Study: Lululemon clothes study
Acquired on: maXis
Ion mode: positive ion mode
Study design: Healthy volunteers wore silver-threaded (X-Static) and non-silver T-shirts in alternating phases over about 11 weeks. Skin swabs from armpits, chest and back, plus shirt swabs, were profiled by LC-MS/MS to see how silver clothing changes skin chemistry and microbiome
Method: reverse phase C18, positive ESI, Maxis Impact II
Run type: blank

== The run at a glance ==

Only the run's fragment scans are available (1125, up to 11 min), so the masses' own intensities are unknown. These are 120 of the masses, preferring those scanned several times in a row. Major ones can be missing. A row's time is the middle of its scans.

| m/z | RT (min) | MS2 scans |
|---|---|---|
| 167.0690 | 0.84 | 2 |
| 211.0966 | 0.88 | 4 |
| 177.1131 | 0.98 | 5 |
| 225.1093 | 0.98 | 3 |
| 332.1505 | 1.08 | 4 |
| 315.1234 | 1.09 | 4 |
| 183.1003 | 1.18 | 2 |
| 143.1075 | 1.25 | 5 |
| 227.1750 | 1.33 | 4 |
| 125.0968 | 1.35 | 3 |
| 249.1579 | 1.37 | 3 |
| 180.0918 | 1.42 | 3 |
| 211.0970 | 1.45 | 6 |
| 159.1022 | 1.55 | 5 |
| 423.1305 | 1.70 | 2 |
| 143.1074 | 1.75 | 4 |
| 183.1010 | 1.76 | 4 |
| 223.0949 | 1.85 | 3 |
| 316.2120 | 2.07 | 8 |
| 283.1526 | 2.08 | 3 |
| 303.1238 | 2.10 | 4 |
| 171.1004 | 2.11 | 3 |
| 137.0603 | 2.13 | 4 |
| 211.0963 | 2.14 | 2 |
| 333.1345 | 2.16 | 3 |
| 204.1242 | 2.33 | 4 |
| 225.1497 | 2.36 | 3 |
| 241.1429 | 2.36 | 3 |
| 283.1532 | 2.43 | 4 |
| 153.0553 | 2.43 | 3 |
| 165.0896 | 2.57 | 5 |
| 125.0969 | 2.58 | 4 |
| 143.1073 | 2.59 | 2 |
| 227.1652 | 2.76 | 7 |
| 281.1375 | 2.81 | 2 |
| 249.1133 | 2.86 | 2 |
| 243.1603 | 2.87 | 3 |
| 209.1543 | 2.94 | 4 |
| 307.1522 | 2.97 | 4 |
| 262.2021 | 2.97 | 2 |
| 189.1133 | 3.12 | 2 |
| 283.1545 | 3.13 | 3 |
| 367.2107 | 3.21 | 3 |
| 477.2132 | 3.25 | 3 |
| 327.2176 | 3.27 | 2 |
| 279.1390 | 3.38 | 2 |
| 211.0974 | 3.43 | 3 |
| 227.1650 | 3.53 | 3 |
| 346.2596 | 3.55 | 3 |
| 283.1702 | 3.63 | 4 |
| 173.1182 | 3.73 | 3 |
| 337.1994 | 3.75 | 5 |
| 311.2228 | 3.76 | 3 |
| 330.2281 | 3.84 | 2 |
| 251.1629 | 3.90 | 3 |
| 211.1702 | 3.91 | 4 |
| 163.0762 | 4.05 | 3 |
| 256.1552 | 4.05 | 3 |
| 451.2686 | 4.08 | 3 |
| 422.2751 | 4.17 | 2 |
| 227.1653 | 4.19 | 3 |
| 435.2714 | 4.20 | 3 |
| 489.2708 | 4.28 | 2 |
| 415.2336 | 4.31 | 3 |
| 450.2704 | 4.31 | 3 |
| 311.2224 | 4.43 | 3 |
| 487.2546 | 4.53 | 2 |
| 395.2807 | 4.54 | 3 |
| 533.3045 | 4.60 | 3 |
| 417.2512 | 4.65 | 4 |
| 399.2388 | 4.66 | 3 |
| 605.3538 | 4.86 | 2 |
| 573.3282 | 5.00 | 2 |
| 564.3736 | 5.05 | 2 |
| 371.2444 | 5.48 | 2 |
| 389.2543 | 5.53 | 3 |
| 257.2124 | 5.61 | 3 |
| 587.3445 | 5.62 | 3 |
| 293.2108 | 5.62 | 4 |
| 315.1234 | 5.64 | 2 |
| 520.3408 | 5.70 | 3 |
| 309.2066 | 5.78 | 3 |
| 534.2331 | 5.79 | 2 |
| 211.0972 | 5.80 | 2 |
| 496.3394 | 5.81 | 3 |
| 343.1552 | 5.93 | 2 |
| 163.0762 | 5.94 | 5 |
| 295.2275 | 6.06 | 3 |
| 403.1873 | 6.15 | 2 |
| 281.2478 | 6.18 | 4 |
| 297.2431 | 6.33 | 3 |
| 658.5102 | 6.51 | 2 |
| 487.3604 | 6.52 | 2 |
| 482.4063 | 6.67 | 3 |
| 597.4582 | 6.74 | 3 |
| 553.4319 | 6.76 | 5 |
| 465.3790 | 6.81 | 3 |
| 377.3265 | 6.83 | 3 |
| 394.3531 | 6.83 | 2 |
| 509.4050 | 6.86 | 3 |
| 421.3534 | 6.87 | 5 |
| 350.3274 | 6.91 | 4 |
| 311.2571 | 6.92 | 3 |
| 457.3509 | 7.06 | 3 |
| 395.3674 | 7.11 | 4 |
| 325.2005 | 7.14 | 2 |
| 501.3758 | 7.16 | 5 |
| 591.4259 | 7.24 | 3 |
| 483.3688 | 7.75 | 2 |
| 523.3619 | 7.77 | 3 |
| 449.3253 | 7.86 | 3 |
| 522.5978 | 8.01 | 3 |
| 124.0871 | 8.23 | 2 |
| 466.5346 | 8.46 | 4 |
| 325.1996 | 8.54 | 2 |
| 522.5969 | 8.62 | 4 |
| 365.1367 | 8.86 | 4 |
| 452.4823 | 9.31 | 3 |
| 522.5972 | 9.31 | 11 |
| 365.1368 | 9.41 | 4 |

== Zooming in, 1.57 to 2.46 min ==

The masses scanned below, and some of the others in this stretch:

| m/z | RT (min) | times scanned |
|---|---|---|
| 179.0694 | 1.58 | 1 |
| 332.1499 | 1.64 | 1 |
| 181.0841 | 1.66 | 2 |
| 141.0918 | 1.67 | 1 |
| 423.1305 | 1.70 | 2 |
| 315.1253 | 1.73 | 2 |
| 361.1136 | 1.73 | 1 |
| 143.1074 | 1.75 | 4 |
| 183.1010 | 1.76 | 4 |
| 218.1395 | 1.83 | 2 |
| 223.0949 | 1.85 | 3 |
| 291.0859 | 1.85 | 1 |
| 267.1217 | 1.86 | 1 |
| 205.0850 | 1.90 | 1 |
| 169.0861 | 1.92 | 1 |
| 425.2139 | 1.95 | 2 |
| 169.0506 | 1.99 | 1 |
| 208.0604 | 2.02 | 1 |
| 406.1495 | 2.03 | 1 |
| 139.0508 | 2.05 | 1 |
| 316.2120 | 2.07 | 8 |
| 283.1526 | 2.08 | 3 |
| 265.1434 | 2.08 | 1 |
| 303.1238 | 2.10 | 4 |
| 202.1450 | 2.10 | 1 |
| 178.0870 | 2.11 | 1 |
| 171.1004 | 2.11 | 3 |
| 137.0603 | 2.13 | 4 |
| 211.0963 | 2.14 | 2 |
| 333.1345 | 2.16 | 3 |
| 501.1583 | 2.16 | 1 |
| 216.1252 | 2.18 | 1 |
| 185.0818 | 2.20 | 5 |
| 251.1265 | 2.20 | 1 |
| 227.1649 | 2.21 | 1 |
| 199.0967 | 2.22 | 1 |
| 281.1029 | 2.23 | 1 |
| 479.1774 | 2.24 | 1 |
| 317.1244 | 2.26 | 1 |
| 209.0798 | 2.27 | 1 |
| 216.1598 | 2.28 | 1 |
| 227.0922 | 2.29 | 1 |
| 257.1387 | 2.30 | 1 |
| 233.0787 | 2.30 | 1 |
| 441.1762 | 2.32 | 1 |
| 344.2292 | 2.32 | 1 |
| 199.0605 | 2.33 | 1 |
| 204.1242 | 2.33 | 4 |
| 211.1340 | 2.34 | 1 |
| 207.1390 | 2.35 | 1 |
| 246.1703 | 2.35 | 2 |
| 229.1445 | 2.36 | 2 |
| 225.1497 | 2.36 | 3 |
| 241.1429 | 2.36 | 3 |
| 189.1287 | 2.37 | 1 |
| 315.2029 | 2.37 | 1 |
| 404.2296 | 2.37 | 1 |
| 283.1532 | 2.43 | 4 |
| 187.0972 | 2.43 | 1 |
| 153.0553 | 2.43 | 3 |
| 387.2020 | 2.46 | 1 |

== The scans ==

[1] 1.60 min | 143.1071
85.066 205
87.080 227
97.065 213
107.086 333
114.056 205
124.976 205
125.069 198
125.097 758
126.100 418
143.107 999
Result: Likely formula C8H14O2 ([M+H]+, ion C8H15O2+). Confidence 0.92.
Annotated peaks:
143.107 = precursor
125.097 = C8H13O+ (H2O lost)
107.086 = C8H11+ (2 H2O lost)
97.065 = C6H9O+ (C2H6O lost)
87.080 = C5H11O+ (C3H4O lost)
85.066 = C5H9O+ (C3H6O lost)
Ranked candidates for C8H14O2 [M+H]+:
CCCC1CCCC(=O)O1: 29%
gamma-Octanolactone, CCCCC1CCC(=O)O1: 6%
1-(5-methyloxolan-2-yl)propan-2-one, CC(=O)CC1CCC(C)O1: 6%
other: 59%

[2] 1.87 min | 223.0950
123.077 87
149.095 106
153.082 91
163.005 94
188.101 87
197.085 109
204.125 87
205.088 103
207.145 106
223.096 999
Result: Tentative composition C10H16NaO4+. This scan alone may not settle the call.

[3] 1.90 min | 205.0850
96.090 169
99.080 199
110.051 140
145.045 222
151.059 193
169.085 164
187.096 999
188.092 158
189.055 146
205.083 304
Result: Tentative composition C10H14NaO3+. This ion alone may not settle the call. Much of the strong signal is not assigned to this ion.

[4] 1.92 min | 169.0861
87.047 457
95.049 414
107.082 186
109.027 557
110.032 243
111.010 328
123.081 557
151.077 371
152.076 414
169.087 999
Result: Likely formula C9H12O3 ([M+H]+, ion C9H13O3+). Confidence 0.85.
Annotated peaks:
169.087 = precursor
151.077 = C9H11O2+ (H2O lost)
123.081 = C8H11O+ (CH2O2 lost)
109.027 = C6H5O2+ (C3H8O lost)
95.049 = C6H7O+ (C3H6O2 lost)
Ranked candidates for C9H12O3 [M+H]+:
Salinilactone E, CC(C)C(=O)C12CC1COC2=O: 14%
5-butyl-2-oxo-3H-furan-3-carbaldehyde, CCCCC1=CC(C=O)C(=O)O1: 4%
other: 82%

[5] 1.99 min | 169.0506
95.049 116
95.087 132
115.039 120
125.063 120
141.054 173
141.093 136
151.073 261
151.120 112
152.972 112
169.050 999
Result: Tentative composition C8H9O4+. This scan alone may not settle the call.

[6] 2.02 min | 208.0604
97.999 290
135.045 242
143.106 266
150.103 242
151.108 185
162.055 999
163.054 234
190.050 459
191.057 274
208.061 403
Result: Tentative composition C10H10NO4+. Confidence 0.75.
Annotated peaks:
208.061 = precursor
190.050 = C10H8NO3+ (H2O lost)
162.055 = C9H8NO2+ (CH2O2 lost)
135.045 = C8H7O2+ (C2H3NO2 lost)

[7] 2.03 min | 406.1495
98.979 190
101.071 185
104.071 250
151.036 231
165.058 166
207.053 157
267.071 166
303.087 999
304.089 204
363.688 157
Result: Low-mass fragments fit 104.071 C4H10NO2+, 101.071 C4H9N2O+. Formula: undetermined. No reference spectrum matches.

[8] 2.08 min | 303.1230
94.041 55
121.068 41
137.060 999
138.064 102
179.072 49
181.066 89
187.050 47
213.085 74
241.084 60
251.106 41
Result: Likely formula C17H18O5 ([M+H]+, ion C17H19O5+). This scan alone may not settle the call. Confidence 0.73.
Annotated peaks:
241.084 = C15H13O3+ (C2H6O2 lost)
181.066 = C13H9O+ (C4H10O4 lost)
179.072 = C10H11O3+ (C7H8O2 lost)
137.060 = C8H9O2+ (C9H10O3 lost)

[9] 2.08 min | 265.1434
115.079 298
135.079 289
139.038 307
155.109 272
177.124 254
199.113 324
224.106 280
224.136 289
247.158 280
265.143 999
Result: Tentative composition C15H21O4+. Much of the strong signal is not assigned to this ion.

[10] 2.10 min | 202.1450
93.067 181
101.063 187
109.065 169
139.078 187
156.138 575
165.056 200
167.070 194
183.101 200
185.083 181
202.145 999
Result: Tentative composition C10H20NO3+. This scan alone may not settle the call.

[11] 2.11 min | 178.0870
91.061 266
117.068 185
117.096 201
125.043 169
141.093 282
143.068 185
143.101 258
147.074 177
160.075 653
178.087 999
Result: Likely formula C10H11NO2 ([M+H]+, ion C10H12NO2+).

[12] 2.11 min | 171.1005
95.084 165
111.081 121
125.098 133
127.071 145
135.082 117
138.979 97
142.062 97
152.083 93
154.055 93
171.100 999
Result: Tentative composition C9H15O3+. This scan alone may not settle the call. Confidence 0.88.
Annotated peaks:
171.100 = precursor
135.082 = C9H11O+ (2 H2O lost)
111.081 = C7H11O+ (C2H4O2 lost)
95.084 = C7H11+ (C2H4O3 lost)

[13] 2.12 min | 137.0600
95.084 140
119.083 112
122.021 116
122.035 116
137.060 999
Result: Ion formula C8H9O2+; adduct and structure open. This scan alone may not settle the call.

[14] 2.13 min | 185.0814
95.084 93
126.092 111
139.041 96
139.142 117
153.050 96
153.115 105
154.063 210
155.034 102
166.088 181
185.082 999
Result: Likely formula C9H12O4 ([M+H]+, ion C9H13O4+).

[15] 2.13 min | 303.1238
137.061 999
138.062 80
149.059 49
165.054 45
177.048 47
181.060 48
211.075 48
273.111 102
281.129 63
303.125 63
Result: Tentative composition C17H19O5+. Confidence 0.58.
Annotated peaks:
303.125 = precursor
273.111 = C16H17O4+ (CH2O lost)
211.075 = C14H11O2+ (C3H8O3 lost)
165.054 = C9H9O3+ (C8H10O2 lost)
149.059 = C9H9O2+ (C8H10O3 lost)
137.061 = C8H9O2+ (C9H10O3 lost)

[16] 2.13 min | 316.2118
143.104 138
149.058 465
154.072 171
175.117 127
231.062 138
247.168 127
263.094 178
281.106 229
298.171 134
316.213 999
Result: Tentative composition C16H30NO5+. This scan alone may not settle the call.

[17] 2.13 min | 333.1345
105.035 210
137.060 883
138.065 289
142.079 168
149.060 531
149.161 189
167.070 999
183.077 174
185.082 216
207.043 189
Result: Tentative composition C18H21O6+.

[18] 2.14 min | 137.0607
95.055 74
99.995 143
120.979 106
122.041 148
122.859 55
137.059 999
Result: Ion formula C8H9O2+; adduct and structure open. This scan alone may not settle the call.

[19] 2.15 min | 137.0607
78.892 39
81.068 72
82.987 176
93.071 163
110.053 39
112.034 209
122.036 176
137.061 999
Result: Tentative composition C8H9O2+.

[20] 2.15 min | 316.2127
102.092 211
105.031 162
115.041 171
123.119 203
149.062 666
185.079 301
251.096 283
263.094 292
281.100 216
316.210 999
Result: Ion formula C16H30NO5+; adduct and structure open. This scan alone may not settle the call. Much of the strong signal is not assigned to this ion.

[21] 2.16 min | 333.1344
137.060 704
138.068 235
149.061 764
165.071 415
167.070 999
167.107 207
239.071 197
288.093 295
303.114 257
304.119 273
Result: Tentative composition C18H21O6+. Confidence 0.54.
Annotated peaks:
239.071 = C15H11O3+
167.107 = C10H15O2+ (C8H6O4 lost)
167.070 = C9H11O3+ (C9H10O3 lost)
165.071 = C13H9+ (C5H12O6 lost)
149.061 = C9H9O2+ (C9H12O4 lost)
137.060 = C8H9O2+ (C10H12O4 lost)

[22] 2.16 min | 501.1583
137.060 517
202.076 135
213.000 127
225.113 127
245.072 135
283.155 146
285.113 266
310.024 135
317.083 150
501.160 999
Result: Likely Kelampayoside A, COc1cc(OC2OC(COC3OCC(O)(CO)C3O)C(O)C(O)C2O)cc(OC)c1OC or a close isomer (C20H30O13, [M+Na]+). This ion alone may not settle the call. Confidence 0.76.
Annotated peaks:
501.160 = precursor
317.083 = C11H18NaO9+ (C9H12O4 lost)
225.113 = C12H17O4+
213.000 = C6H6NaO7+
137.060 = C8H9O2+

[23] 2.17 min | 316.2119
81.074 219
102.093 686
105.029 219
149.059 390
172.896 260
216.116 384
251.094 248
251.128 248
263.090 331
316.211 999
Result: Ion formula C16H30NO5+; adduct and structure open. This scan alone may not settle the call. Much of the strong signal is not assigned to this ion.

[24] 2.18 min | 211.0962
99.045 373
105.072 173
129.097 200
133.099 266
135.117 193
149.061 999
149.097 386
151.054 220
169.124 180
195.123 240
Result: Tentative composition C11H15O4+.

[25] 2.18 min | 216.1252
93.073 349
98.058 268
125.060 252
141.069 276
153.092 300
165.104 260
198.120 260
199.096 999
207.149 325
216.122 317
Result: Ion formula C10H18NO4+; adduct and structure open. This scan alone may not settle the call. Confidence 0.90.
Annotated peaks:
216.122 = precursor
199.096 = C10H15O4+ (NH3 lost)
153.092 = C9H13O2+ (CH5NO2 lost)
125.060 = C7H9O2+ (C3H9NO2 lost)

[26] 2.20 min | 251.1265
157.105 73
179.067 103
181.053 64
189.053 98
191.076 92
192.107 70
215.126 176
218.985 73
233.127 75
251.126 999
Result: Tentative composition C12H20NaO4+. This scan alone may not settle the call.

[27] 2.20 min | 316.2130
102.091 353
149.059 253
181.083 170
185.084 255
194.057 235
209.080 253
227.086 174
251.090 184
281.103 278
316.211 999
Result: Tentative composition C16H30NO5+. This scan alone may not settle the call. Much of the strong signal is not assigned to this ion.

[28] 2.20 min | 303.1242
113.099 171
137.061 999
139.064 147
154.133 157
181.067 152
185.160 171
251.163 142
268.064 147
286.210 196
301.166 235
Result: Ion formula C17H19O5+; adduct and structure open. This scan alone may not settle the call. Much of the strong signal is not assigned to this ion.

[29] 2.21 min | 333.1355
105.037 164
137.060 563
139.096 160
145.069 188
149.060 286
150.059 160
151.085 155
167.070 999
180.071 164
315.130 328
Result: Ion formula C18H21O6+; adduct and structure open. This scan alone may not settle the call. Much of the strong signal is not assigned to this ion.

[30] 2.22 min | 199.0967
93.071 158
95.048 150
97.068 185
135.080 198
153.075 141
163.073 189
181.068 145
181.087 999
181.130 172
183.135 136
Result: Tentative composition C10H15O4+. Confidence 0.84.
Annotated peaks:
181.087 = C10H13O3+ (H2O lost)
135.080 = C9H11O+ (CH2O2 + H2O lost)
95.048 = C6H7O+ (C4H8O3 lost)
93.071 = C7H9+ (C3H6O4 lost)
Ranked candidates for C10H14O4 [M+H]+:
7-Deoxyloganetic acid, CC1CCC2C(C(=O)O)=COC(O)C12: 4%
hexane-1,3,4,6-tetracarbaldehyde, O=CCCC(C=O)C(C=O)CCC=O: 4%
CC1OC=C(C(=O)O)C2C(O)CCC12: 3%
other: 89%

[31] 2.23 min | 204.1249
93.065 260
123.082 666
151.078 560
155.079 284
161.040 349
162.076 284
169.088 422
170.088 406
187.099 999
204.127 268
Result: Ion formula C9H18NO4+; adduct and structure open. This scan alone may not settle the call.

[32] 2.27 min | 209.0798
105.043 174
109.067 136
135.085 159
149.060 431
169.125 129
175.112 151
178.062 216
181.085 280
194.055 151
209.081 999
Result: Tentative composition C11H13O4+. May be an in-source fragment.

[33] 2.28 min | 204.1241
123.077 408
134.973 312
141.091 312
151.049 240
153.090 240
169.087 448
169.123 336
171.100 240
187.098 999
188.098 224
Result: Ion formula C9H18NO4+; adduct and structure open. This scan alone may not settle the call.

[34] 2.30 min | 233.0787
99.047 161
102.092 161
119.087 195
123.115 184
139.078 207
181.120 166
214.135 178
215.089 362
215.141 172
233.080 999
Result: Tentative composition C11H14NaO4+. This ion alone may not settle the call. Much of the strong signal is not assigned to this ion.

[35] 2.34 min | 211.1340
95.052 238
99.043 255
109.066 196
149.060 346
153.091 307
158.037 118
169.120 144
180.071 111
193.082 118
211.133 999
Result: Tentative composition C12H19O3+.

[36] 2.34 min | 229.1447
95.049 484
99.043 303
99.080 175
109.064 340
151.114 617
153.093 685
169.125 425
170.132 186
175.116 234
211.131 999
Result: Ion formula C12H21O4+; adduct and structure open. This scan alone may not settle the call.

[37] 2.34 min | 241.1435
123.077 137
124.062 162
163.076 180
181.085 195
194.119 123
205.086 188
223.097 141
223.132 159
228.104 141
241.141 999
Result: Tentative composition C13H21O4+. This scan alone may not settle the call.

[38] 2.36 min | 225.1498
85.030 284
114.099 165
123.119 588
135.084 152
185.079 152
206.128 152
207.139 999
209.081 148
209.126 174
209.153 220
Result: Tentative composition C13H21O3+.

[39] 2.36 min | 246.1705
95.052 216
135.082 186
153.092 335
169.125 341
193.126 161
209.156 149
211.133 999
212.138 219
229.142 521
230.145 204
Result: Ion formula C12H24NO4+; adduct and structure open. Much of the strong signal is not assigned to this ion.

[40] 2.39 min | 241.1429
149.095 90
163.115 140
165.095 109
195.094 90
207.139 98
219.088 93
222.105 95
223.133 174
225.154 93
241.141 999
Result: Tentative composition C13H21O4+.

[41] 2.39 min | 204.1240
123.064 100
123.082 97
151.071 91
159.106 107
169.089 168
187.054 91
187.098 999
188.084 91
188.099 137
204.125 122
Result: Likely formula C9H14O4 ([M+NH4]+, ion C9H18NO4+). This scan alone may not settle the call. Confidence 0.90.
Annotated peaks:
204.125 = precursor
187.098 = C9H15O4+ (NH3 lost)
123.082 = C8H11O+
123.064 = C4H11O4+ (C5H7N lost)
Ranked candidates for C9H14O4 [M+NH4]+:
5-(2-Methylpropyl)tetrahydro-2-oxo-3-furancarboxylic acid, CC(C)CC1CC(C(=O)O)C(=O)O1: 11%
5-Butyltetrahydro-2-oxo-3-furancarboxylic acid, CCCCC1CC(C(=O)O)C(=O)O1: 4%
3-(Carboxymethyl)-2,2-dimethylcyclobutanecarboxylic acid, CC1(C)C(CC(=O)O)CC1C(=O)O: 3%
4-butyl-5-oxooxolane-2-carboxylic acid, CCCCC1CC(C(=O)O)OC1=O: 3%
other: 79%

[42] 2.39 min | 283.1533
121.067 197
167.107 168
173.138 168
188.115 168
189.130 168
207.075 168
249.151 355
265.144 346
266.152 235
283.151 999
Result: Tentative composition C15H23O5+.

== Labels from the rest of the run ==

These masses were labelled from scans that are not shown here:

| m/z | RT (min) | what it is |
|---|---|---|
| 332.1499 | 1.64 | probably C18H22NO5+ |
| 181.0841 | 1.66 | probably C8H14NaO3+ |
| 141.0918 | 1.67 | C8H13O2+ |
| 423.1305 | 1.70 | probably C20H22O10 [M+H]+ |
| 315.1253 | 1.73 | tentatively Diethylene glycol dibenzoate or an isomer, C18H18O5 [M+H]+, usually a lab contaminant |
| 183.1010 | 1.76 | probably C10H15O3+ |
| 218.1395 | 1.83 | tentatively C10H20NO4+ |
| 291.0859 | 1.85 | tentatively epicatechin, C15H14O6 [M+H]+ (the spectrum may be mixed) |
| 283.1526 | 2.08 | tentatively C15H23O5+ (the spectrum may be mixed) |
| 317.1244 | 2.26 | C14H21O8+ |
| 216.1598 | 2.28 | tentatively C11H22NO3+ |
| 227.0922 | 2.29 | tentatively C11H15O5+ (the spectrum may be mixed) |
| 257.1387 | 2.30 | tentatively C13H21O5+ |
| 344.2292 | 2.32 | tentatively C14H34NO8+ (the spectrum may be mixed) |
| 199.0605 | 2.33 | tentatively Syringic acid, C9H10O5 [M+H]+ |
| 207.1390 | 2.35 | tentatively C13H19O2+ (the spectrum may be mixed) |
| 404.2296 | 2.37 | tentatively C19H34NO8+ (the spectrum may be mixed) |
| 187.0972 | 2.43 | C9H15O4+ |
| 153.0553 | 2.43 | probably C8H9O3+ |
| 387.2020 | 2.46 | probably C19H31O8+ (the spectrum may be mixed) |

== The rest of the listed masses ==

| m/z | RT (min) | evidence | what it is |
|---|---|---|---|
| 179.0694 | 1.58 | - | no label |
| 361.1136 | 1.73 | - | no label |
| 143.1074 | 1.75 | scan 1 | probably C8H14O2 [M+H]+ |
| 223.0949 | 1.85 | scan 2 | tentatively C10H16NaO4+ |
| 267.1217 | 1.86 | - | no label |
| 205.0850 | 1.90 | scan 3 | tentatively C10H14NaO3+ (the spectrum may be mixed) |
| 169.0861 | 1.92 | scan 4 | probably C9H12O3 [M+H]+ |
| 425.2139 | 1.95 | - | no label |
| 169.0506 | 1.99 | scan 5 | tentatively C8H9O4+ |
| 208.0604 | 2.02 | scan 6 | tentatively C10H10NO4+ |
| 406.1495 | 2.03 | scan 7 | no label |
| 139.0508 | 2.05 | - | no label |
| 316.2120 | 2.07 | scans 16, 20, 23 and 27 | tentatively C16H30NO5+ |
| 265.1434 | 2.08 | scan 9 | tentatively C15H21O4+ (the spectrum may be mixed) |
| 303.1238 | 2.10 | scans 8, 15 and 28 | probably C17H18O5 [M+H]+ |
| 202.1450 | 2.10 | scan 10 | tentatively C10H20NO3+ |
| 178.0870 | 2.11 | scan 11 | probably C10H11NO2 [M+H]+ |
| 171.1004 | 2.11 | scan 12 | tentatively C9H15O3+ |
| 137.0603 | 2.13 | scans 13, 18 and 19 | probably C8H9O2+ |
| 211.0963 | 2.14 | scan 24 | tentatively C11H15O4+ |
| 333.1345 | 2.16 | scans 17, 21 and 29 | tentatively C18H21O6+ |
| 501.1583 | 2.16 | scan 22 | likely Kelampayoside A or an isomer, C20H30O13 [M+Na]+ |
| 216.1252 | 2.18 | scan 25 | probably C10H18NO4+ |
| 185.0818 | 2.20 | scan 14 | probably C9H12O4 [M+H]+ |
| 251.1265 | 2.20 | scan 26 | tentatively C12H20NaO4+ |
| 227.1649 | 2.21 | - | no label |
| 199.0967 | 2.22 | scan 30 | tentatively C10H15O4+ |
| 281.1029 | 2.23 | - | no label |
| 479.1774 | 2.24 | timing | probably [M+H]+ of the molecule that gives 501.1583 (likely Kelampayoside A or an isomer) |
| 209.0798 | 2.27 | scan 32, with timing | tentatively C11H13O4+, though it may just be [M+Na]+ of the molecule that gives 204.1242 (C9H14O4) |
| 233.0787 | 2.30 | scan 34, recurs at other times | tentatively C11H14NaO4+ (the spectrum may be mixed) (perhaps background, or a peak's tail) |
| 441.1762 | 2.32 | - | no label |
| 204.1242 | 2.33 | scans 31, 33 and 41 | probably C9H14O4 [M+NH4]+ |
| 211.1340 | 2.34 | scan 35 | tentatively C12H19O3+ |
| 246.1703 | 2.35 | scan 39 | probably C12H24NO4+ (the spectrum may be mixed) |
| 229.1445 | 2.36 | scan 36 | probably C12H21O4+ |
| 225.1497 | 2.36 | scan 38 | tentatively C13H21O3+ |
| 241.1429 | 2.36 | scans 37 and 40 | tentatively C13H21O4+ |
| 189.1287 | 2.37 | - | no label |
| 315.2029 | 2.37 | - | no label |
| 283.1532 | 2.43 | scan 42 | tentatively C15H23O5+ |

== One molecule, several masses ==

- At 2.16 min, 2 masses probably come from one molecule, likely Kelampayoside A or an isomer (C20H30O13): 501.1583 [M+Na]+ and 479.1774 [M+H]+.